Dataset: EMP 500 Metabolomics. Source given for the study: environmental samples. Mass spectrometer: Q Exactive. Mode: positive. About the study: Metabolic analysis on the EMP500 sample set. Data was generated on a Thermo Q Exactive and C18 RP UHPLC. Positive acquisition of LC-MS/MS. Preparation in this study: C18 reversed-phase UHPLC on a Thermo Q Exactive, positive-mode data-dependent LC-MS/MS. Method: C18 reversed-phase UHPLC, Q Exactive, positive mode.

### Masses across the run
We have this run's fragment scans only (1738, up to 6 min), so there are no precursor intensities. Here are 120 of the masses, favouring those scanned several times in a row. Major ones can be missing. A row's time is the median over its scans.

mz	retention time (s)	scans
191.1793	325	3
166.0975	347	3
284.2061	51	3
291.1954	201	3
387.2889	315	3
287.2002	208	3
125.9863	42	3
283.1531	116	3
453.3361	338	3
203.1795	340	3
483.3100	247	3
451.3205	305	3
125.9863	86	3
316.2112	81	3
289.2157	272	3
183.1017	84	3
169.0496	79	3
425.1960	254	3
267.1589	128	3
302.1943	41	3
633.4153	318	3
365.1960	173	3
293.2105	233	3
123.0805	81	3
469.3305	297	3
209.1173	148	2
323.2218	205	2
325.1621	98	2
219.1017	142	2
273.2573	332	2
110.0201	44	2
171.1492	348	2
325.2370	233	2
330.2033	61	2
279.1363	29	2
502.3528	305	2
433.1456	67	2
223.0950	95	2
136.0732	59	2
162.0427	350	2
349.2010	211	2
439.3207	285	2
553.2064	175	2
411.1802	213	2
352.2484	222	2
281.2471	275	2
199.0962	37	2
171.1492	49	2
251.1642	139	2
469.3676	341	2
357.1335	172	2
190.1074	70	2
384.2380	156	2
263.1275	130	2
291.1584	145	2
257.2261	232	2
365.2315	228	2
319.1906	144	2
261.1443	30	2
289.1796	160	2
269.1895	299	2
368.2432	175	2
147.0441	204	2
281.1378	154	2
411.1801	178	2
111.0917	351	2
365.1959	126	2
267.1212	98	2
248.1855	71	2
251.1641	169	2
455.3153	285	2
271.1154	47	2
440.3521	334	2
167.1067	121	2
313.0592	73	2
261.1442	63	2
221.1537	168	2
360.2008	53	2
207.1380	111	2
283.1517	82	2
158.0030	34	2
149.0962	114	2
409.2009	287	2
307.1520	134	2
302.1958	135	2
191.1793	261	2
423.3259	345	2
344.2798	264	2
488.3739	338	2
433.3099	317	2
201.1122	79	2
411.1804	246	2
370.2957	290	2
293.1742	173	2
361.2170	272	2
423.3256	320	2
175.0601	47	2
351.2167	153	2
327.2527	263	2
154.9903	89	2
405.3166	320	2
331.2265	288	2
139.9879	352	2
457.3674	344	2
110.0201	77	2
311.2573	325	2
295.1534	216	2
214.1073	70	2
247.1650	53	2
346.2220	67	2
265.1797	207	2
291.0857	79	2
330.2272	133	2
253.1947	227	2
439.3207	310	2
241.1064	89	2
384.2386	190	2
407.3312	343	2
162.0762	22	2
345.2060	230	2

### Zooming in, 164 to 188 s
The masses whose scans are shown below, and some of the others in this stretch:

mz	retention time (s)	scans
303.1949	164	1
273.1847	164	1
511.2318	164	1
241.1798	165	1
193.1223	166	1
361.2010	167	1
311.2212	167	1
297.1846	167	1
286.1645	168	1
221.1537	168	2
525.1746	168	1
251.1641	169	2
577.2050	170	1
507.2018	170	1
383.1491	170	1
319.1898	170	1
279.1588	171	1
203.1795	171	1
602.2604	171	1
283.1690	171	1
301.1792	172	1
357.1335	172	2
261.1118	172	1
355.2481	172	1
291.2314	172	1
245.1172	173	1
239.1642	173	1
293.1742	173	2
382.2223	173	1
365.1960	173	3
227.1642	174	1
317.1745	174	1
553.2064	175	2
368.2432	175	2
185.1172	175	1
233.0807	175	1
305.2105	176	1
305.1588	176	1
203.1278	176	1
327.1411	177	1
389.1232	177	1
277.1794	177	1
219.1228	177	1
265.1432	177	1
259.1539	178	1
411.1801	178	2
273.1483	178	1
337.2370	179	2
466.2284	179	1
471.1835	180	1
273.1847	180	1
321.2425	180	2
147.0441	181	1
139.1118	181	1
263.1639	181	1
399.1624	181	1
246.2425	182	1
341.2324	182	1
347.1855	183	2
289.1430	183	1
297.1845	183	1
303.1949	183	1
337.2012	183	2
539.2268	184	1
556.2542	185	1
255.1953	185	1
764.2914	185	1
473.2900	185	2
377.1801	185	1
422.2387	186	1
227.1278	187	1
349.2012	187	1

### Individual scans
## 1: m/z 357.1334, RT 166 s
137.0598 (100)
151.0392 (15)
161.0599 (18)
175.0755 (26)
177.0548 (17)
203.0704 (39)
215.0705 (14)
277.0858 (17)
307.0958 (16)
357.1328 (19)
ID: The ion is C20H21O6+. (p = 1.00).
Peak formulas, by exact mass:
- 137.0598: C8H9O2+
- 151.0392: C8H7O3+
- 161.0599: C10H9O2+
- 175.0755: C11H11O2+
- 177.0548: C10H9O3+
- 203.0704: C12H11O3+
- 215.0705: C13H11O3+
- 277.0858: C18H13O3+
- 307.0958: C19H15O4+
- 357.1328: precursor

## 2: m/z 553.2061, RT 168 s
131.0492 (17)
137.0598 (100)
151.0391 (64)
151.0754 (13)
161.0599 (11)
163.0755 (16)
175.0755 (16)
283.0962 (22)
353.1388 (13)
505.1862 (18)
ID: Likely formula C30H32O10 ([M+H]+, ion C30H33O10+). (p = 0.93).
Peak formulas, by exact mass:
- 131.0492: C9H7O+
- 137.0598: C8H9O2+
- 151.0391: C8H7O3+
- 151.0754: C9H11O2+
- 161.0599: C10H9O2+
- 163.0755: C10H11O2+
- 175.0755: C11H11O2+
- 283.0962: C17H15O4+
- 353.1388: C21H21O5+
- 505.1862: C29H29O8+ (CH4O2 lost)

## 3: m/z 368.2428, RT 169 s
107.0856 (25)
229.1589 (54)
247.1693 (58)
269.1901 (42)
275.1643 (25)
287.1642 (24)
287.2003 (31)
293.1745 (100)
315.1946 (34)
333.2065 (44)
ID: The ion is C20H34NO5+. (p = 1.00).
Peak formulas, by exact mass:
- 107.0856: C8H11+
- 247.1693: C16H23O2+
- 269.1901: C19H25O+
- 275.1643: C17H23O3+
- 287.1642: C18H23O3+
- 287.2003: C19H27O2+
- 293.1745: C17H25O4+ (C3H9NO lost)
- 315.1946: C20H27O3+ (2 H2O + NH3 lost)
- 333.2065: C20H29O4+ (H2O + NH3 lost)

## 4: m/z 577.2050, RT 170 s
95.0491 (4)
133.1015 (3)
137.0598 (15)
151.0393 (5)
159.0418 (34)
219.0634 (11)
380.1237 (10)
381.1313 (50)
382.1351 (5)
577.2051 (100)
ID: Tentative composition C30H34NaO10+. (p = 0.64).
Peak formulas, by exact mass:
- 95.0491: C6H7O+
- 137.0598: C8H9O2+
- 151.0393: C8H7O3+
- 159.0418: C8H8NaO2+
- 219.0634: C10H12NaO4+
- 381.1313: C20H22NaO6+
- 577.2051: precursor
Candidates for C30H34O10 [M+Na]+, with the chance of each:
- Lappaol c, COc1cc(CC2C(=O)OCC2Cc2cc(OC)c(O)c(C(CO)C(O)c3ccc(O)c(OC)c3)c2)ccc1O 9%
- Lappaol E, COc1cc(CC2C(=O)OCC2Cc2ccc(OC(CO)C(O)c3ccc(O)c(OC)c3)c(OC)c2)ccc1O 9%
- COc1cc(C=CC(=O)OCCCc2ccc(OC(OC)C(O)c3ccc(O)c(OC)c3)c(OC)c2)ccc1O 7%
- COc1cc(C=CC(=O)OCCCc2ccc(OC(CO)C(O)c3ccc(O)c(OC)c3)c(OC)c2)ccc1O 4%
- COc1cc(CC2COC(=O)C2Cc2ccc(OC(CO)C(O)c3ccc(O)c(OC)c3)c(OC)c2)ccc1O 3%
- other 68%

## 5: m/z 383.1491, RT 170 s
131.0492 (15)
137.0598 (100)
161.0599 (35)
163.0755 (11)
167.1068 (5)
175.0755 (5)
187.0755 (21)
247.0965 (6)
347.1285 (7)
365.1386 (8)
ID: The ion is C22H23O6+. (p = 1.00).
Peak formulas, by exact mass:
- 131.0492: C9H7O+
- 137.0598: C8H9O2+
- 161.0599: C10H9O2+
- 163.0755: C10H11O2+
- 167.1068: C10H15O2+
- 175.0755: C11H11O2+
- 187.0755: C12H11O2+
- 247.0965: C14H15O4+
- 347.1285: C22H19O4+ (2 H2O lost)
- 365.1386: C22H21O5+ (H2O lost)

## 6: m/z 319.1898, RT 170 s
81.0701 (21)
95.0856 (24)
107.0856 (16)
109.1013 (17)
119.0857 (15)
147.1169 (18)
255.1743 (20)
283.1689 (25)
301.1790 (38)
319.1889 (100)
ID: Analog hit: 3,8,12,16-tetramethyl-7,18-dioxatricyclo[13.3.0.06,8]octadeca-2,11,15-trien-17-one | CC1=CCCC2(C)OC2CCC(C)=CC2OC(=O)C(C)=C2CC1 | [M+H]+ | delta +1.9793 | +O -CH2. That gives C19H26O4 ([M+H]+). Treat the relationship as a lead only.
Peak formulas, by exact mass:
- 81.0701: C6H9+
- 95.0856: C7H11+
- 107.0856: C8H11+
- 109.1013: C8H13+
- 119.0857: C9H11+
- 255.1743: C18H23O+ (CH2O2 + H2O lost)
- 283.1689: C19H23O2+ (2 H2O lost)
- 301.1790: C19H25O3+ (H2O lost)
- 319.1889: precursor

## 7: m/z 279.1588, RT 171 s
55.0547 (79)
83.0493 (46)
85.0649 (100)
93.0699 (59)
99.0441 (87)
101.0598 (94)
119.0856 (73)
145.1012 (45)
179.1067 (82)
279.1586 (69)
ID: The ion is C16H23O4+. (p = 1.00).
Peak formulas, by exact mass:
- 55.0547: C4H7+
- 83.0493: C5H7O+
- 85.0649: C5H9O+
- 93.0699: C7H9+
- 99.0441: C5H7O2+
- 101.0598: C5H9O2+
- 119.0856: C9H11+
- 179.1067: C11H15O2+
- 279.1586: precursor

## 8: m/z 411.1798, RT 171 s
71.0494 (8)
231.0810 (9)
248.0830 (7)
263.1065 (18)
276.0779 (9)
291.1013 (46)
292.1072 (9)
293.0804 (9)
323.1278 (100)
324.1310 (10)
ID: Likely formula C24H26O6 ([M+H]+, ion C24H27O6+). (p = 0.76).
Peak formulas, by exact mass:
- 71.0494: C4H7O+
- 231.0810: C17H11O+
- 263.1065: C18H15O2+
- 291.1013: C19H15O3+
- 293.0804: C18H13O4+
- 323.1278: C20H19O4+ (C4H8O2 lost)

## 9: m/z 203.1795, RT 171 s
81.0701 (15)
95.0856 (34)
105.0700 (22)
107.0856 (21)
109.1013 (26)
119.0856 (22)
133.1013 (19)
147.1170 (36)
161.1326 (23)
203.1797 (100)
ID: The ion is C15H23+. (p = 1.00).
Peak formulas, by exact mass:
- 81.0701: C6H9+
- 95.0856: C7H11+
- 105.0700: C8H9+ (C7H14 lost)
- 107.0856: C8H11+ (C7H12 lost)
- 109.1013: C8H13+ (C7H10 lost)
- 119.0856: C9H11+ (C6H12 lost)
- 161.1326: C12H17+ (C3H6 lost)
- 203.1797: precursor

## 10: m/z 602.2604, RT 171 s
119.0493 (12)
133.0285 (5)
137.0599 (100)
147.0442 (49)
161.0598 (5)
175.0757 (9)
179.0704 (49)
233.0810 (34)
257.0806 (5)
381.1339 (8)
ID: Tentative composition C31H40NO11+. (p = 0.57).
Peak formulas, by exact mass:
- 119.0493: C8H7O+
- 133.0285: C8H5O2+
- 137.0599: C8H9O2+
- 147.0442: C9H7O2+
- 161.0598: C10H9O2+
- 175.0757: C11H11O2+
- 179.0704: C10H11O3+
- 233.0810: C13H13O4+
- 257.0806: C15H13O4+
- 381.1339: C22H21O6+

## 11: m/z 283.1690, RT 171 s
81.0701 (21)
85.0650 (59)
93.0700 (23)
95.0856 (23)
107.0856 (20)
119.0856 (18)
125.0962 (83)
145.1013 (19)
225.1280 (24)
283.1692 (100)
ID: Appears at about the same time as scan 6, and together they fit one molecule, C19H26O4, as [M+H]+ there and [M+H-2H2O]+ here. The ion is then C19H23O2+.
Peak formulas, by exact mass:
- 81.0701: C6H9+
- 85.0650: C5H9O+
- 93.0700: C7H9+
- 95.0856: C7H11+
- 107.0856: C8H11+
- 119.0856: C9H11+
- 125.0962: C8H13O+
- 225.1280: C16H17O+ (C3H6O lost)
- 283.1692: precursor

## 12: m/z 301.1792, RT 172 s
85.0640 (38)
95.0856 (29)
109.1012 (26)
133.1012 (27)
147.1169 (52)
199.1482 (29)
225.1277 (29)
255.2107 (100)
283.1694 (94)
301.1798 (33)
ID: Elutes with scan 6, and together they fit one molecule, C19H26O4, as [M+H]+ there and [M+H-H2O]+ here. The ion is then C19H25O3+.
Peak formulas, by exact mass:
- 85.0640: C5H9O+
- 95.0856: C7H11+
- 109.1012: C8H13+
- 199.1482: C15H19+
- 225.1277: C16H17O+ (C3H8O2 lost)
- 283.1694: C19H23O2+ (H2O lost)
- 301.1798: precursor

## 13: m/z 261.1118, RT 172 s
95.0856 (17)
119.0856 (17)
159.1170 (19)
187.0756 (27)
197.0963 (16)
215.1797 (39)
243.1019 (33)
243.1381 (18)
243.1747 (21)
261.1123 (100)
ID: The ion is C15H17O4+. (p = 0.98).
Peak formulas, by exact mass:
- 95.0856: C7H11+
- 119.0856: C9H11+
- 187.0756: C12H11O2+ (C3H6O2 lost)
- 197.0963: C14H13O+ (CH2O2 + H2O lost)
- 243.1019: C15H15O3+ (H2O lost)
- 261.1123: precursor

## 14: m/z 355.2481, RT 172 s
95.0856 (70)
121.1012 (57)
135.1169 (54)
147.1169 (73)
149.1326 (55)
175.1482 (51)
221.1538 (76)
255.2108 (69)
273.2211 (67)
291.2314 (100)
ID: The ion is C20H35O5+. (p = 1.00).
Peak formulas, by exact mass:
- 95.0856: C7H11+
- 149.1326: C11H17+
- 175.1482: C13H19+
- 221.1538: C14H21O2+
- 255.2108: C19H27+
- 273.2211: C19H29O+
- 291.2314: C19H31O2+ (CH2O2 + H2O lost)

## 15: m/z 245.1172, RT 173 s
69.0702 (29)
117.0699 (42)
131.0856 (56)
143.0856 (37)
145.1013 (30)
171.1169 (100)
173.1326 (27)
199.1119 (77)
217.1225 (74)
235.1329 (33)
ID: The ion is C15H17O3+. (p = 1.00).
Peak formulas, by exact mass:
- 69.0702: C5H9+
- 117.0699: C9H9+
- 143.0856: C11H11+
- 171.1169: C13H15+ (C2H2O3 lost)
- 199.1119: C14H15O+ (CH2O2 lost)
- 217.1225: C14H17O2+ (CO lost)

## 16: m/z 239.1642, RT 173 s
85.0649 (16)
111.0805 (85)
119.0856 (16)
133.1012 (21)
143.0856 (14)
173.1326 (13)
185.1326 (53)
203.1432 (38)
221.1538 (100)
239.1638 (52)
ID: The ion is C14H23O3+. (p = 1.00).
Peak formulas, by exact mass:
- 85.0649: C5H9O+
- 111.0805: C7H11O+
- 119.0856: C9H11+
- 143.0856: C11H11+
- 185.1326: C14H17+ (3 H2O lost)
- 203.1432: C14H19O+ (2 H2O lost)
- 221.1538: C14H21O2+ (H2O lost)
- 239.1638: precursor

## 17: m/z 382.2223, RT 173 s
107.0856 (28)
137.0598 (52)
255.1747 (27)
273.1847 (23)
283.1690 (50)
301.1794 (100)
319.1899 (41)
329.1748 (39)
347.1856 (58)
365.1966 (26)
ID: Likely formula C20H28O6 ([M+NH4]+, ion C20H32NO6+). (p = 0.95).
Peak formulas, by exact mass:
- 107.0856: C8H11+
- 137.0598: C8H9O2+
- 255.1747: C18H23O+
- 273.1847: C18H25O2+
- 283.1690: C19H23O2+
- 301.1794: C19H25O3+
- 319.1899: C19H27O4+ (CH5NO2 lost)
- 329.1748: C20H25O4+ (2 H2O + NH3 lost)
- 347.1856: C20H27O5+ (H2O + NH3 lost)
- 365.1966: C20H29O6+ (NH3 lost)

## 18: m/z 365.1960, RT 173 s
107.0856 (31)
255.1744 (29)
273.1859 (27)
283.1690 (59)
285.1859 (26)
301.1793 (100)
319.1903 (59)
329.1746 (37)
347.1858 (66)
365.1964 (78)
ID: Comes out with scan 17, and the two masses fit one molecule, C20H28O6, as [M+NH4]+ there and [M+H]+ here. That would make the ion C20H29O6+.
Peak formulas, by exact mass:
- 107.0856: C8H11+
- 255.1744: C18H23O+
- 273.1859: C18H25O2+ (C2H4O4 lost)
- 283.1690: C19H23O2+
- 285.1859: C19H25O2+ (CH4O4 lost)
- 301.1793: C19H25O3+ (CH2O2 + H2O lost)
- 319.1903: C19H27O4+ (CH2O2 lost)
- 329.1746: C20H25O4+ (2 H2O lost)
- 347.1858: C20H27O5+ (H2O lost)
- 365.1964: precursor

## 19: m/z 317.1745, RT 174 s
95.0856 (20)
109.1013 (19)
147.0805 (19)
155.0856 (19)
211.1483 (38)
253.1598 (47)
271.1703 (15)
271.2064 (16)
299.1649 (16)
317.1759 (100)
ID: The ion is C19H25O4+. (p = 0.99).
Peak formulas, by exact mass:
- 95.0856: C7H11+
- 109.1013: C8H13+
- 147.0805: C10H11O+
- 155.0856: C12H11+
- 211.1483: C16H19+
- 253.1598: C18H21O+ (CH2O2 + H2O lost)
- 271.1703: C18H23O2+ (CH2O2 lost)
- 299.1649: C19H23O3+ (H2O lost)
- 317.1759: precursor

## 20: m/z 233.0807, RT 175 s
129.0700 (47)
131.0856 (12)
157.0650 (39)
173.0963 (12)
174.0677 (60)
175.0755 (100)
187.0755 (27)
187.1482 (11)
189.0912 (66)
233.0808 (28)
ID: Likely formula C13H12O4 ([M+H]+, ion C13H13O4+). (p = 0.90).
Peak formulas, by exact mass:
- 129.0700: C10H9+
- 157.0650: C11H9O+ (C2H4O3 lost)
- 174.0677: C11H10O2+•
- 175.0755: C11H11O2+ (C2H2O2 lost)
- 187.0755: C12H11O2+ (CH2O2 lost)
- 189.0912: C12H13O2+ (CO2 lost)
- 233.0808: precursor

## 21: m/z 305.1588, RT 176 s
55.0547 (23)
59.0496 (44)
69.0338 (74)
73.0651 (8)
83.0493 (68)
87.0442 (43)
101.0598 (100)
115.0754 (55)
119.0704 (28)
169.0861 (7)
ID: Likely formula C14H24O7 ([M+H]+, ion C14H25O7+). (p = 0.82).
Peak formulas, by exact mass:
- 55.0547: C4H7+
- 59.0496: C3H7O+
- 69.0338: C4H5O+
- 73.0651: C4H9O+
- 83.0493: C5H7O+
- 87.0442: C4H7O2+
- 101.0598: C5H9O2+
- 115.0754: C6H11O2+
- 119.0704: C5H11O3+
- 169.0861: C9H13O3+

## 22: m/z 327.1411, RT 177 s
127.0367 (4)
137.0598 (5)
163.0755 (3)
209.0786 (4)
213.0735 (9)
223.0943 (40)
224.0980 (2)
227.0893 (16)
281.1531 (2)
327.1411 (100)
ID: Elutes with scan 21, and together they fit one molecule, C14H24O7, as [M+H]+ there and [M+Na]+ here. That would make the ion C14H24NaO7+.
Peak formulas, by exact mass:
- 127.0367: C4H8NaO3+
- 137.0598: C8H9O2+
- 163.0755: C10H11O2+
- 209.0786: C9H14NaO4+
- 213.0735: C8H14NaO5+
- 223.0943: C10H16NaO4+
- 227.0893: C9H16NaO5+
- 327.1411: precursor
Candidates for C14H24O7 [M+Na]+, with the chance of each:
- CCOC(=O)CC(C)OC(=O)CC(C)OC(=O)CC(C)O 23%
- 6-[4-(4-hydroxybutanoyloxy)butanoyloxy]hexanoic acid, O=C(O)CCCCCOC(=O)CCCOC(=O)CCCO 3%
- other 74%

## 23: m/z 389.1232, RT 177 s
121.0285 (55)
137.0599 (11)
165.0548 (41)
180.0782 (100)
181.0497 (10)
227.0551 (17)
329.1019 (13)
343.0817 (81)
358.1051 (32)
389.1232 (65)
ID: Tentative composition C20H21O8+. (p = 0.75).
Peak formulas, by exact mass:
- 121.0285: C7H5O2+
- 137.0599: C8H9O2+
- 165.0548: C9H9O3+
- 180.0782: C10H12O3+•
- 181.0497: C9H9O4+
- 227.0551: C10H11O6+
- 329.1019: C18H17O6+ (C2H4O2 lost)
- 343.0817: C18H15O7+ (C2H6O lost)
- 358.1051: C19H18O7+•
- 389.1232: precursor

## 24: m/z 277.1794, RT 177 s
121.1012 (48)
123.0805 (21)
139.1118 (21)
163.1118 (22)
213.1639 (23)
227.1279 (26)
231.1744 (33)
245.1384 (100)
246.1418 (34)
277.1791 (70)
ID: The ion is C17H25O3+. (p = 0.96).
Peak formulas, by exact mass:
- 123.0805: C8H11O+
- 139.1118: C9H15O+
- 163.1118: C11H15O+
- 213.1639: C16H21+ (CH2O2 + H2O lost)
- 231.1744: C16H23O+ (CH2O2 lost)
- 277.1791: precursor
Candidates for C17H24O3 [M+H]+, with the chance of each:
- 13-Keto-8(14)-Podocarpen-18-oic acid, CC1(C(=O)O)CCCC2(C)C3CCC(=O)C=C3CCC12 21%
- C=C1CCCC2(C)CC3OC(=O)C4(CC4C)C3CC12O 7%
- CC(C=CC12OC1(C)CC(O)CC2(C)C)=CC=CC=O 4%
- other 68%

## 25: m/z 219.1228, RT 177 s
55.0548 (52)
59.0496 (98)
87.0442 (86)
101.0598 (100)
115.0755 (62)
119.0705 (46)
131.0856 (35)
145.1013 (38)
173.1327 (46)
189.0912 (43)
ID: Tentative composition C10H19O5+. (p = 0.68).
Peak formulas, by exact mass:
- 55.0548: C4H7+
- 59.0496: C3H7O+
- 87.0442: C4H7O2+
- 101.0598: C5H9O2+
- 115.0755: C6H11O2+
- 119.0705: C5H11O3+

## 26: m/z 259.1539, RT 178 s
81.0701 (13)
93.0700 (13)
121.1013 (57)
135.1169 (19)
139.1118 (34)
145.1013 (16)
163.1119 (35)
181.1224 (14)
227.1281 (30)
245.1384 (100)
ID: Likely formula C13H22O5 ([M+H]+, ion C13H23O5+). (p = 0.96).
Peak formulas, by exact mass:
- 81.0701: C6H9+
- 93.0700: C7H9+
- 139.1118: C9H15O+
- 163.1119: C11H15O+
- 181.1224: C11H17O2+ (C2H6O3 lost)
- 227.1281: C12H19O4+ (CH4O lost)
- 245.1384: C12H21O5+ (CH2 lost)

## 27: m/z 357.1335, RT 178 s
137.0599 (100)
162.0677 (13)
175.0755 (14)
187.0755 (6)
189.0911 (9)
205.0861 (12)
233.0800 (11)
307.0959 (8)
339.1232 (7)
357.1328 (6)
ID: The ion is C20H21O6+. (p = 1.00).
Peak formulas, by exact mass:
- 137.0599: C8H9O2+
- 162.0677: C10H10O2+•
- 175.0755: C11H11O2+
- 187.0755: C12H11O2+
- 189.0911: C12H13O2+
- 205.0861: C12H13O3+
- 233.0800: C13H13O4+
- 307.0959: C19H15O4+
- 339.1232: C20H19O5+ (H2O lost)
- 357.1328: precursor

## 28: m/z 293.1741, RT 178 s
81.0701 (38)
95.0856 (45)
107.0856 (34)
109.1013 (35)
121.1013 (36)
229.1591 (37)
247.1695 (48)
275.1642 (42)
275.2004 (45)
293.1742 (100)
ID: The ion is C17H25O4+. (p = 0.97).
Peak formulas, by exact mass:
- 81.0701: C6H9+
- 95.0856: C7H11+
- 107.0856: C8H11+
- 109.1013: C8H13+
- 229.1591: C16H21O+ (CH2O2 + H2O lost)
- 247.1695: C16H23O2+ (CH2O2 lost)
- 275.1642: C17H23O3+ (H2O lost)
- 293.1742: precursor

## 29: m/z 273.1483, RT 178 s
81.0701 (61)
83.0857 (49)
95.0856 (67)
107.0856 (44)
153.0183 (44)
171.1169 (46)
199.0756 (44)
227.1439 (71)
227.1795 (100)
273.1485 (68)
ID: The ion is C17H21O3+. (p = 0.99).
Peak formulas, by exact mass:
- 81.0701: C6H9+
- 83.0857: C6H11+
- 95.0856: C7H11+
- 107.0856: C8H11+
- 171.1169: C13H15+
- 199.0756: C13H11O2+ (C4H10O lost)
- 227.1439: C16H19O+ (CH2O2 lost)
- 273.1485: precursor

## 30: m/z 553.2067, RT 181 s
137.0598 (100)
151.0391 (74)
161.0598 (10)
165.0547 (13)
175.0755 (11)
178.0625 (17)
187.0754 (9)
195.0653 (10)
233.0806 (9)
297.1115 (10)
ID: Likely formula C30H32O10 ([M+H]+, ion C30H33O10+). (p = 0.96).
Peak formulas, by exact mass:
- 137.0598: C8H9O2+
- 151.0391: C8H7O3+
- 161.0598: C10H9O2+
- 165.0547: C9H9O3+
- 175.0755: C11H11O2+
- 178.0625: C10H10O3+•
- 187.0754: C12H11O2+
- 195.0653: C10H11O4+
- 233.0806: C13H13O4+
- 297.1115: C18H17O4+

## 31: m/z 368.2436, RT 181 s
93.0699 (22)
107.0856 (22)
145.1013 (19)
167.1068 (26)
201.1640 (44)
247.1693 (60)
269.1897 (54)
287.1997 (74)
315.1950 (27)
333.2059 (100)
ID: Likely formula C20H30O5 ([M+NH4]+, ion C20H34NO5+). (p = 0.96).
Peak formulas, by exact mass:
- 93.0699: C7H9+
- 107.0856: C8H11+
- 167.1068: C10H15O2+
- 201.1640: C15H21+
- 247.1693: C16H23O2+
- 269.1897: C19H25O+
- 287.1997: C19H27O2+
- 315.1950: C20H27O3+ (2 H2O + NH3 lost)
- 333.2059: C20H29O4+ (H2O + NH3 lost)
Candidates for C20H30O5 [M+NH4]+, with the chance of each:
- CC1C(=O)C23CC(O)C4C(C)(C(=O)O)CCCC4(C)C2(O)CCC1C3 10%
- Oryzalic acid A, CC(C)(C(=O)O)C1CCC23CC(CCC2C1(C)CC(=O)O)C1(C)OC31 5%
- CC1C(=O)C23CCC4C(C)(C(=O)O)CCCC4(C)C2(O)CC(O)C1C3 4%
- CC1(C(=O)O)CCCC2(C)C1CCC13OC1C1(C(C)(C)O)OC1CC23 4%
- other 77%

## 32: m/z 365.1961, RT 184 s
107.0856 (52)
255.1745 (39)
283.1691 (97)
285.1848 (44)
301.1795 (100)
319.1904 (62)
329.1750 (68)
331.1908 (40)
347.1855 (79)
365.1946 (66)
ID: Appears at about the same time as scan 17, and the two masses fit one molecule, C20H28O6, as [M+NH4]+ there and [M+H]+ here. The ion is then C20H29O6+.
Peak formulas, by exact mass:
- 107.0856: C8H11+
- 255.1745: C18H23O+
- 283.1691: C19H23O2+
- 285.1848: C19H25O2+ (CH4O4 lost)
- 301.1795: C19H25O3+ (CH2O2 + H2O lost)
- 319.1904: C19H27O4+ (CH2O2 lost)
- 329.1750: C20H25O4+ (2 H2O lost)
- 347.1855: C20H27O5+ (H2O lost)
- 365.1946: precursor

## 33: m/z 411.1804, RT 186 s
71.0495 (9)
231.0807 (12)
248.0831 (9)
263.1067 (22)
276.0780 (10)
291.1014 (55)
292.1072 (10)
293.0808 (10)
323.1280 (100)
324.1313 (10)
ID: Likely formula C24H26O6 ([M+H]+, ion C24H27O6+). (p = 0.76).
Peak formulas, by exact mass:
- 71.0495: C4H7O+
- 231.0807: C17H11O+
- 263.1067: C18H15O2+
- 276.0780: C18H12O3+•
- 291.1014: C19H15O3+
- 293.0808: C18H13O4+
- 323.1280: C20H19O4+ (C4H8O2 lost)

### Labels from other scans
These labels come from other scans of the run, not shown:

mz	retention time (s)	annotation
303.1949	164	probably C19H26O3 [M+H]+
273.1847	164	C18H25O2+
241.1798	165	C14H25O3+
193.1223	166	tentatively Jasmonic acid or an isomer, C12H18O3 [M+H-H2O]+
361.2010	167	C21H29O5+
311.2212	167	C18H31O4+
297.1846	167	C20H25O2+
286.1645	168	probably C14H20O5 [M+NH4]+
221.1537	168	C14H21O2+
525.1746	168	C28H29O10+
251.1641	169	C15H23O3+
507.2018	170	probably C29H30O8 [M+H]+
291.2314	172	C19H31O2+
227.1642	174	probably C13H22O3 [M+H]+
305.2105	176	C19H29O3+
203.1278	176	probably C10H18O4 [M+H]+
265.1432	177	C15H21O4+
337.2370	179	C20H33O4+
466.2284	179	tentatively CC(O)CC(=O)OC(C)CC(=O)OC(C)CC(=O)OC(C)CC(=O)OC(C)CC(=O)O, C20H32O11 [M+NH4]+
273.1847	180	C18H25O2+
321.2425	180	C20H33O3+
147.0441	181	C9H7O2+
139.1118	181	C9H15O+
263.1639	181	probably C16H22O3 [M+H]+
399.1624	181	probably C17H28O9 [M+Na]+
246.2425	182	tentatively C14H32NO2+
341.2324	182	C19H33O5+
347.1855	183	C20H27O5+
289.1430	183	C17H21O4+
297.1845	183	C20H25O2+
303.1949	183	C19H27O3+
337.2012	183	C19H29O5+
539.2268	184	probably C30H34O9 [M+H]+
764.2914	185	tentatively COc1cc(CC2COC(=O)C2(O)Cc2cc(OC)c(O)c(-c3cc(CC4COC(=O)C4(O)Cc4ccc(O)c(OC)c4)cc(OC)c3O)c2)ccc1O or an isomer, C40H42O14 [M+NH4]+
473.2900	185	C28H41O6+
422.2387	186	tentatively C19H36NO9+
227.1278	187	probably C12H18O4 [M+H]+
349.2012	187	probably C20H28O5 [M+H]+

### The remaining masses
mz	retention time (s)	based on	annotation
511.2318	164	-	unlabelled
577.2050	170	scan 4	tentatively C30H34NaO10+
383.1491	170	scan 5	C22H23O6+
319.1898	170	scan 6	probably C19H26O4 [M+H]+
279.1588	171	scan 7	C16H23O4+
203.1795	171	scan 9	C15H23+
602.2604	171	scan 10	tentatively C31H40NO11+
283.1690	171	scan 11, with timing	probably [M+H-2H2O]+ of the molecule that gives 319.1898 (C19H26O4)
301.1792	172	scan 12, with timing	probably [M+H-H2O]+ of the molecule that gives 319.1898 (C19H26O4)
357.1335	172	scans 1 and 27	C20H21O6+
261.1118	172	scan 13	C15H17O4+
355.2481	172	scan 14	C20H35O5+
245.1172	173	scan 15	C15H17O3+
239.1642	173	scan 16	C14H23O3+
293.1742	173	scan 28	C17H25O4+
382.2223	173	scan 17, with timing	probably [M+NH4]+ of the molecule that gives 365.1960 (C20H28O6)
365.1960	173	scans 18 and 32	probably C20H28O6 [M+H]+
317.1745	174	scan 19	C19H25O4+
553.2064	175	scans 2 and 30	probably C30H32O10 [M+H]+
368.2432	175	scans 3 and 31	probably C20H30O5 [M+NH4]+
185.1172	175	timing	probably [M+H-H2O]+ of the molecule that gives 203.1278 (C10H18O4)
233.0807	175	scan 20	probably C13H12O4 [M+H]+
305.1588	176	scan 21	probably C14H24O7 [M+H]+
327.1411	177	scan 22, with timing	probably [M+Na]+ of the molecule that gives 305.1588 (C14H24O7)
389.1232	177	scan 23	tentatively C20H21O8+
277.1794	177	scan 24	C17H25O3+
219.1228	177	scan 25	tentatively C10H19O5+
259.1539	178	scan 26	probably C13H22O5 [M+H]+
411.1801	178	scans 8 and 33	probably C24H26O6 [M+H]+
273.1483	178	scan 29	C17H21O3+
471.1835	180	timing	probably [M+Na]+ of the molecule that gives 466.2284 (C20H32O11)
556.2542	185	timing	probably [M+NH4]+ of the molecule that gives 539.2268 (C30H34O9)
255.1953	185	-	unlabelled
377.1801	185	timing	probably [M+H]+ of the molecule that gives 399.1624 (C17H28O9)

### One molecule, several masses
- At 170 s, 3 masses probably come from one molecule, C19H26O4: 319.1898 [M+H]+, 301.1792 [M+H-H2O]+ and 283.1690 [M+H-2H2O]+.
- At 173 s, 2 masses probably come from one molecule, C20H28O6: 365.1960 [M+H]+ and 382.2223 [M+NH4]+.
- At 176 s, 2 masses probably come from one molecule, C14H24O7: 305.1588 [M+H]+ and 327.1411 [M+Na]+.
- At 176 s, 2 masses probably come from one molecule, C10H18O4: 203.1278 [M+H]+ and 185.1172 [M+H-H2O]+.
- At 179 s, 2 masses probably come from one molecule, tentatively CC(O)CC(=O)OC(C)CC(=O)OC(C)CC(=O)OC(C)CC(=O)OC(C)CC(=O)O (C20H32O11): 466.2284 [M+NH4]+ and 471.1835 [M+Na]+.
- At 181 s, 2 masses probably come from one molecule, C17H28O9: 399.1624 [M+Na]+ and 377.1801 [M+H]+.
- At 184 s, 2 masses probably come from one molecule, C30H34O9: 539.2268 [M+H]+ and 556.2542 [M+NH4]+.